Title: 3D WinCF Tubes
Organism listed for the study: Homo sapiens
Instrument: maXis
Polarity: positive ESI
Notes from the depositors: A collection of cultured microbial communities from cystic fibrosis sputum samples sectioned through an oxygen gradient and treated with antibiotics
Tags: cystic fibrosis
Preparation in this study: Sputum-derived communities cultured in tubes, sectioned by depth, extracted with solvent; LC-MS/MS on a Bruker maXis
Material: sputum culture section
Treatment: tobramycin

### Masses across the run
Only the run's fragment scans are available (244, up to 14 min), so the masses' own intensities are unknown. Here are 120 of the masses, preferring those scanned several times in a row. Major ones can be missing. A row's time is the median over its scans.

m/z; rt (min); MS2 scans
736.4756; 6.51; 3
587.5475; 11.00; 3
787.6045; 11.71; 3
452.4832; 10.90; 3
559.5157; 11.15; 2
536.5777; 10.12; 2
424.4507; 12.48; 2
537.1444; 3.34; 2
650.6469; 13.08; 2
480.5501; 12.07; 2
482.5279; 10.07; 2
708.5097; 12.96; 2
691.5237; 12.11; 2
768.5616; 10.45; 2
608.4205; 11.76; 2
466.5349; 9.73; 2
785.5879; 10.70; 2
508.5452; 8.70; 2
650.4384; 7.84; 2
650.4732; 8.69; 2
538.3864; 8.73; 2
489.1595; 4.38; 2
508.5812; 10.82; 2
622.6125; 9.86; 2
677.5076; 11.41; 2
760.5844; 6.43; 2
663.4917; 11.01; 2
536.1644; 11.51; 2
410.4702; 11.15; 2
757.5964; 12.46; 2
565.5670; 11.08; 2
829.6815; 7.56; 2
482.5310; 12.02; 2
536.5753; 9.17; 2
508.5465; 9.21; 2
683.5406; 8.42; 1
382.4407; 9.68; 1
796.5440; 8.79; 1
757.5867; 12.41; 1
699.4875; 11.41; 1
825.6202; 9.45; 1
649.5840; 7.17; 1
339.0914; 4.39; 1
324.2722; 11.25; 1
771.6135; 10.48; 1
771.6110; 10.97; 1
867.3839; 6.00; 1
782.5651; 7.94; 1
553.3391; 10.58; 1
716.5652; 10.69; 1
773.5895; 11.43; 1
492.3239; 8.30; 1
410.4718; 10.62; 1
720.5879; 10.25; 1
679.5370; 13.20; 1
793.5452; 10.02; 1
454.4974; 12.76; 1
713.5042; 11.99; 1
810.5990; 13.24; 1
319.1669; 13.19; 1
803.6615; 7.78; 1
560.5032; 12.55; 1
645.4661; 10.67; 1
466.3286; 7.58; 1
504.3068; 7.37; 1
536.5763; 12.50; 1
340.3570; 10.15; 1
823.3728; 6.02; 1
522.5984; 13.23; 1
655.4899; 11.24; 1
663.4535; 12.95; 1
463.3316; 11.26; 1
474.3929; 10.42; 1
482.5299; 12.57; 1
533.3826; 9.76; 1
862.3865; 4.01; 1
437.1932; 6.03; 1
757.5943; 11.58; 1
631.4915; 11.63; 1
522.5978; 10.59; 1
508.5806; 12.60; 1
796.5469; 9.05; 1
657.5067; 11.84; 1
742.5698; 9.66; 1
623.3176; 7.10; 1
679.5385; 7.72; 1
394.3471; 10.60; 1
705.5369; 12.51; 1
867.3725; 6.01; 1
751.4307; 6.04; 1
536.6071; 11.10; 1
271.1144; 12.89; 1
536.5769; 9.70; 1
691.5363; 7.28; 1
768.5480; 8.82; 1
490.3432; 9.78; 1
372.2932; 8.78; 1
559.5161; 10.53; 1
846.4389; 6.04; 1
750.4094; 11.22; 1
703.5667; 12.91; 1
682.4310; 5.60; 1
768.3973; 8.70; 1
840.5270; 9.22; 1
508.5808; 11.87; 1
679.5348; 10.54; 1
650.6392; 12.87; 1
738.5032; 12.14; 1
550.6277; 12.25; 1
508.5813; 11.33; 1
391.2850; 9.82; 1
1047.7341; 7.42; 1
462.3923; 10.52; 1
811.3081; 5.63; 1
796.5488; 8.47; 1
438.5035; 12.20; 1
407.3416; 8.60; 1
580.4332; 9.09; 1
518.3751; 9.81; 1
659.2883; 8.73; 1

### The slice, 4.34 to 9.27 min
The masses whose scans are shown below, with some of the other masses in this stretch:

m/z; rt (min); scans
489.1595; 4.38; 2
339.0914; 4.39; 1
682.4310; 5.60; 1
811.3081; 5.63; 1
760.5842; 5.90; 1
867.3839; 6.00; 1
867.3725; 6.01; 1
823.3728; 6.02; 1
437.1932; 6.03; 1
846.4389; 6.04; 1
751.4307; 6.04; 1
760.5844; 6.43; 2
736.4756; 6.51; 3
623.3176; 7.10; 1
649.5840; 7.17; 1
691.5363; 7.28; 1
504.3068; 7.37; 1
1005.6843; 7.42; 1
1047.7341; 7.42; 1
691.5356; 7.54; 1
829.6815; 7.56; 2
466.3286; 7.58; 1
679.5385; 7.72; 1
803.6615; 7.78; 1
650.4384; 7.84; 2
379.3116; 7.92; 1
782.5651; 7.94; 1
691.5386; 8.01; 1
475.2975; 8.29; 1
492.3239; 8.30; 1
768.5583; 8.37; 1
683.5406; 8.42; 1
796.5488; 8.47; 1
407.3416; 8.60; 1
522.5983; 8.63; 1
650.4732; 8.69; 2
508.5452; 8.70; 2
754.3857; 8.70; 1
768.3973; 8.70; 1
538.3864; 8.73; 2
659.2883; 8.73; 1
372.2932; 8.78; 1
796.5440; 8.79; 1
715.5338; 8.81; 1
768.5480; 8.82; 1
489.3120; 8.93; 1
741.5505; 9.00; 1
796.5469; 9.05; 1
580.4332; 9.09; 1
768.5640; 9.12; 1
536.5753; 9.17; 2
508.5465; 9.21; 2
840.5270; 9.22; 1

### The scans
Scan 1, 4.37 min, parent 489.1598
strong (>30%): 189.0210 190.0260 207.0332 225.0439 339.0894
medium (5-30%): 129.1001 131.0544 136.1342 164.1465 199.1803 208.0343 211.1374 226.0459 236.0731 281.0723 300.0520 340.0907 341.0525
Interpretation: Reads as siloxane background ion. Estimated probability 0.95.

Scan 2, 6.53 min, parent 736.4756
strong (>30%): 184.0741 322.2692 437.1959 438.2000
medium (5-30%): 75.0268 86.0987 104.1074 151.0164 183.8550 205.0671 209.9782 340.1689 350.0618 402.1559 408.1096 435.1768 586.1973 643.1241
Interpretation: Small ions: 104.1074 C5H14NO+. No confident formula. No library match.

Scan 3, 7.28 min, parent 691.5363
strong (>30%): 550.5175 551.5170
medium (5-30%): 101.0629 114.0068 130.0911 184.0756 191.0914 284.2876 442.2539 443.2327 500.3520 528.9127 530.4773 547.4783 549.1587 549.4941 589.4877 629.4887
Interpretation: Mass differences fit C2H8NO4P to 550.5175. Formula candidates: C37H76N2O7P+, score 0.11. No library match.

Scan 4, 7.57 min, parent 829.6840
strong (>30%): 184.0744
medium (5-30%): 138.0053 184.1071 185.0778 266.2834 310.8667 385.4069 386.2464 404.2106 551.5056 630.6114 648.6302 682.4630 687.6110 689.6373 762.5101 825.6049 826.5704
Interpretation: Ion formula probably C47H94N2O7P+. A better scan would help confirm this. Estimated probability 0.72.
Annotated peaks: 266.2834 C18H36N+ | 648.6302 C42H82NO3+

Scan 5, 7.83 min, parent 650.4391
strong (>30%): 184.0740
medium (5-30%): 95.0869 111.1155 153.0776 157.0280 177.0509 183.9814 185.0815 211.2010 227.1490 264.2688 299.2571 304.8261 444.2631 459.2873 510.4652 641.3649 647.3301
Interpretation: A weak lead: PC 25:1;O, C33H64NO9P, [M+H]+. Estimated probability 0.64.
Annotated peaks: 111.1155 C8H15+ | 185.0815 C9H13O4+ | 264.2688 C18H34N+ | 299.2571 C18H35O3+ | 459.2873 C24H44O6P+

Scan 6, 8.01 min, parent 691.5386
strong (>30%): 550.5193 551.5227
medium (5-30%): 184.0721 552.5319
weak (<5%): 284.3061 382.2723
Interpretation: Ion formula probably C37H76N2O7P+. Estimated probability 0.57.
Annotated peaks: 382.2723 C18H41NO5P+ | 550.5193 C35H68NO3+ | 552.5319 C35H70NO3+

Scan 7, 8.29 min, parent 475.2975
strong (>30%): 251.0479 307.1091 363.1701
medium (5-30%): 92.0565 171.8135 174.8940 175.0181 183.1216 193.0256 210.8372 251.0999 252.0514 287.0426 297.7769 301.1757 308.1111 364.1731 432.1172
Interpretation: Ion formula probably C28H44O4P+.

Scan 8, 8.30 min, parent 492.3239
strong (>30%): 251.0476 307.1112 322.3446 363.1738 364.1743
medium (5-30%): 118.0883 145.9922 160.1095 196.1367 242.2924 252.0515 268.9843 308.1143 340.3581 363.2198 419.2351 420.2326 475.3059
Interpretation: Ion formula probably C28H47NO4P+. This ion alone may not settle the call.

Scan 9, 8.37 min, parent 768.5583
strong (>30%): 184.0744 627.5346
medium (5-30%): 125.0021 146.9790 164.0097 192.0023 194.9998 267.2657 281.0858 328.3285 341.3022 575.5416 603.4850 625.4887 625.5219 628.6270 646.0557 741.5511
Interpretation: The ion is C43H79NO8P+. Estimated probability 0.94. Likely class: Glycerophospholipids. A better scan would help confirm this.
Annotated peaks: 164.0097 C4H7NO4P+ | 267.2657 C18H35O+ | 341.3022 C21H41O3+ | 625.5219 C41H69O4+ | 627.5346 C41H71O4+

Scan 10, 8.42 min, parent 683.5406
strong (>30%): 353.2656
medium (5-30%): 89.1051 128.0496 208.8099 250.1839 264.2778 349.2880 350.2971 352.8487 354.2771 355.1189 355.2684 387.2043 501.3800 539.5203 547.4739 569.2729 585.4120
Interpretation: The ion is C38H76NaO8+. A better scan would help confirm this. Estimated probability 0.93.
Annotated peaks: 501.3800 C28H53O7+ | 547.4739 C35H63O4+

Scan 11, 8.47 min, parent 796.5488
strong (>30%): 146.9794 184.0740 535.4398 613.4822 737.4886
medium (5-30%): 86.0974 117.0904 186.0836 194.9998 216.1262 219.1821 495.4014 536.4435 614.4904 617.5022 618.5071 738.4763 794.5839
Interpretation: Ion formula probably C44H79NO9P+. Estimated probability 0.57.
Annotated peaks: 86.0974 C5H12N+ | 117.0904 C6H13O2+ | 495.4014 C30H55O5+ | 617.5022 C39H70O3P+ | 618.5071 C38H68NO5+

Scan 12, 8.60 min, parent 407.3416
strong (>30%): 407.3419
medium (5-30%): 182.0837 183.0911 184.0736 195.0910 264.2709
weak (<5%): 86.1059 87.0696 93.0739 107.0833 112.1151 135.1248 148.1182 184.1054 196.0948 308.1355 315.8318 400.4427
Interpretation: No confident formula. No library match.

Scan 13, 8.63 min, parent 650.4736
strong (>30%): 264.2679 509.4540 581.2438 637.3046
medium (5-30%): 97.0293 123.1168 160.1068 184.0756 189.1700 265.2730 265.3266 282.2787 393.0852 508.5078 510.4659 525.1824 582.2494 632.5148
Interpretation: Ion formula probably C34H69NO8P+. Some main peaks are unassigned, so the spectrum may be mixed.

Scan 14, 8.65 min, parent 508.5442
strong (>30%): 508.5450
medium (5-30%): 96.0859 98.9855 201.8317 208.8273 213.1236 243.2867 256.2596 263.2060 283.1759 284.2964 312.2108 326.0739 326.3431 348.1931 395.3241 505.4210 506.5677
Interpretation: Ion formula probably C34H70NO+. A better scan would help confirm this. Some main peaks are unassigned, so the spectrum may be mixed.

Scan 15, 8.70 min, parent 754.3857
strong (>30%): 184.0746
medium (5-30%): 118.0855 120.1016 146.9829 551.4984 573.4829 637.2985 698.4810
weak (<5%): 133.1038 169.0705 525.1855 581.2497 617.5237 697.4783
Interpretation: Small ions: 120.1016 C5H14NO2+, 118.0855 C5H12NO2+. No confident formula. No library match.

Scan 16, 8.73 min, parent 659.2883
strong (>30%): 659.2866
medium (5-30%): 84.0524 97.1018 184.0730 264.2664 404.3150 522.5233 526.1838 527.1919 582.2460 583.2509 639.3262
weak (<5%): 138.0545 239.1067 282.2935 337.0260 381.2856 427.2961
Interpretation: Small ions: 97.1018 C7H13+. No confident formula. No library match.

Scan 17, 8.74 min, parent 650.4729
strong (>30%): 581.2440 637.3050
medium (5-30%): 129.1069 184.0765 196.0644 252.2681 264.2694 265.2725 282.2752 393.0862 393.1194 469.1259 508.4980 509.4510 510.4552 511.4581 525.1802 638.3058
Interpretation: Ion formula probably C34H69NO8P+. Some main peaks are unassigned, so the spectrum may be mixed.

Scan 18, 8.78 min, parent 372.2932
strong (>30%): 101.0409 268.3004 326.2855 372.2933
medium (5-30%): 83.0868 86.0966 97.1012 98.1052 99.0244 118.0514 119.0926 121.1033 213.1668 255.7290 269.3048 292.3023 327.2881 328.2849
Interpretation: Mass differences fit CH2O2 to 326.2855. Formula candidates: C21H42NO2S+, score 0.70. Top candidate: [M+H]+ of C21H41NO2S. Assuming C21H42NO2S+: fragment formulas: 326.2855 C20H40NS+, 268.3004 C18H38N+, 213.1668 C13H25S+, 101.0409 C5H9S+, 97.1012 C7H13+, 86.0966 C5H12N+. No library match.

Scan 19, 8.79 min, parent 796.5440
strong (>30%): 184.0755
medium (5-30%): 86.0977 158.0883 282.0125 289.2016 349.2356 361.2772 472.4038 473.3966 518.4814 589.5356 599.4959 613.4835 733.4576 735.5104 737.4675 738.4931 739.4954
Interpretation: Ion formula probably C44H79NO9P+. Estimated probability 0.66.
Annotated peaks: 289.2016 C15H29O5+ | 349.2356 C21H33O4+ | 473.3966 C31H53O3+ | 737.4675 C41H70O9P+ (loss of C3H9N)

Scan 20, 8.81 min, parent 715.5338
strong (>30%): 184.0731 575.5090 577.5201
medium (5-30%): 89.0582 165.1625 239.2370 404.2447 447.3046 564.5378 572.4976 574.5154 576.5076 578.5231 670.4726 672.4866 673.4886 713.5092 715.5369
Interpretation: Ion formula probably C37H77N2NaO7P+. This ion alone may not settle the call. Estimated probability 0.86.
Annotated peaks: 165.1625 C12H21+ | 239.2370 C16H31O+ | 564.5378 C36H70NO3+ | 574.5154 C35H69NNaO3+ | 576.5076 C33H71NO4P+ | 670.4726 C35H70NNaO7P+ (loss of C2H7N) | 672.4866 C35H72NNaO7P+ (loss of C2H5N) | 673.4886 C34H71N2NaO7P+ (loss of C3H6) | 715.5369 precursor

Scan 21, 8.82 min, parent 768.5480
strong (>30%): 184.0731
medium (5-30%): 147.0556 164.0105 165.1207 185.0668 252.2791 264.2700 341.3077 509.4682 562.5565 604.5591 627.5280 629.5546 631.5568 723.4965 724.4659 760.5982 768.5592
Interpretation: Ion formula probably C43H79NO8P+. Estimated probability 0.74. Likely class: Glycerophospholipids.
Annotated peaks: 164.0105 C4H7NO4P+ | 264.2700 C18H34N+ | 509.4682 C36H61O+ | 562.5565 C37H72NO2+ | 723.4965 C41H72O8P+ (loss of C2H7N) | 768.5592 precursor

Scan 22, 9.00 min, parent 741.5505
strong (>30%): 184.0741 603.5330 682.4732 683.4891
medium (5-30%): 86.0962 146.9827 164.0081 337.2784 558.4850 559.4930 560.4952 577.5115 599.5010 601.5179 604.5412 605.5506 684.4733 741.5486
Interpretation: Ion formula probably C39H79N2NaO7P+. A better scan would help confirm this. Estimated probability 0.74.
Annotated peaks: 86.0962 C5H12N+ | 164.0081 C2H8NNaO4P+ | 604.5412 C35H75NO4P+ | 682.4732 C36H70NNaO7P+ (loss of C3H9N) | 741.5486 precursor

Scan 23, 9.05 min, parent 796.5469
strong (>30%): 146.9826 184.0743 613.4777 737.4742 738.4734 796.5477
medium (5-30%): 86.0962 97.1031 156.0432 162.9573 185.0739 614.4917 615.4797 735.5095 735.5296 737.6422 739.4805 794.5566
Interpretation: Ion formula probably C42H80NNaO9P+. Estimated probability 0.74. Likely class: Glycerophospholipids.
Annotated peaks: 86.0962 C5H12N+ | 156.0432 C10H6NO+ | 737.4742 C39H71NaO9P+ (loss of C3H9N) | 796.5477 precursor

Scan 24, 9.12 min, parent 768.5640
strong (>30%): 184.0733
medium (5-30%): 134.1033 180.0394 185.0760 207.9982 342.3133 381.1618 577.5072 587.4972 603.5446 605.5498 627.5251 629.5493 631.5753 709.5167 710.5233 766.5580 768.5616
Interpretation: No confident formula. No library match.

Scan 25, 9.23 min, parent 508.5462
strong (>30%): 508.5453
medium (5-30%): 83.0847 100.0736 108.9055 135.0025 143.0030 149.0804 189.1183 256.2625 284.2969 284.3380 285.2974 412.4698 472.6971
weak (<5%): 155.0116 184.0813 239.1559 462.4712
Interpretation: Ion formula probably C34H70NO+. A better scan would help confirm this.

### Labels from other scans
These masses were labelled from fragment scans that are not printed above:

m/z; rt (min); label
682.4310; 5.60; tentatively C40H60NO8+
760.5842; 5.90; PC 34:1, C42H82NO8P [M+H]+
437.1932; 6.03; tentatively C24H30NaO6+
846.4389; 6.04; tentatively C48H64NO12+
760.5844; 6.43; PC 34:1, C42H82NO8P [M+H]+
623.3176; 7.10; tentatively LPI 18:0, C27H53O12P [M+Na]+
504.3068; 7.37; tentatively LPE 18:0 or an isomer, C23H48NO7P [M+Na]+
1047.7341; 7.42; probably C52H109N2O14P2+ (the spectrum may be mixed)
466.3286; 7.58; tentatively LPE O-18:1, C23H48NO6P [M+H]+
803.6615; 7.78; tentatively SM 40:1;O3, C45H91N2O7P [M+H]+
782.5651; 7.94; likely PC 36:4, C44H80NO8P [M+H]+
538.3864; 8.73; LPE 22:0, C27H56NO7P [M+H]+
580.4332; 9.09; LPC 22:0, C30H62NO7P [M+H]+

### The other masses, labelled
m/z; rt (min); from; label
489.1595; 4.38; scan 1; probably a siloxane background ion
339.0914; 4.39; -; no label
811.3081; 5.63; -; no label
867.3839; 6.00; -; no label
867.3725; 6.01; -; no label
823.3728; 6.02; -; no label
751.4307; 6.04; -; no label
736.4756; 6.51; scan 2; no label
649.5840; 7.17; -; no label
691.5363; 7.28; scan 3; no label
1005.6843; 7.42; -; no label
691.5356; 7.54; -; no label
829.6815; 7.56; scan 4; tentatively C47H94N2O7P+
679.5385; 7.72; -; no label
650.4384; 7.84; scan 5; tentatively PC 25:1;O, C33H64NO9P [M+H]+
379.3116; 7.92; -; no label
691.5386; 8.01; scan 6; tentatively C37H76N2O7P+
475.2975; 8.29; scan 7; tentatively C28H44O4P+
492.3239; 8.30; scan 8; tentatively C28H47NO4P+
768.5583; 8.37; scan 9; probably C43H79NO8P+
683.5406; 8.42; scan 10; probably C38H76NaO8+
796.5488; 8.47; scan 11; tentatively C44H79NO9P+
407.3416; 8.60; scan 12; no label
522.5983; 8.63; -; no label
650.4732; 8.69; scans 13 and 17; tentatively C34H69NO8P+ (the spectrum may be mixed)
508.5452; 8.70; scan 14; tentatively C34H70NO+ (the spectrum may be mixed)
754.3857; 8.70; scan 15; no label
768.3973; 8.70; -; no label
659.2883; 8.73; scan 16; no label
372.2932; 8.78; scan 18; no label
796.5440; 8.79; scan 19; tentatively C44H79NO9P+
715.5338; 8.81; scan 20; tentatively C37H77N2NaO7P+
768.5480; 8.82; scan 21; tentatively C43H79NO8P+
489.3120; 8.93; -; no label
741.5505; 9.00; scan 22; tentatively C39H79N2NaO7P+
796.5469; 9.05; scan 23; tentatively C42H80NNaO9P+
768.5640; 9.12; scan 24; no label
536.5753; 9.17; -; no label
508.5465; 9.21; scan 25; tentatively C34H70NO+
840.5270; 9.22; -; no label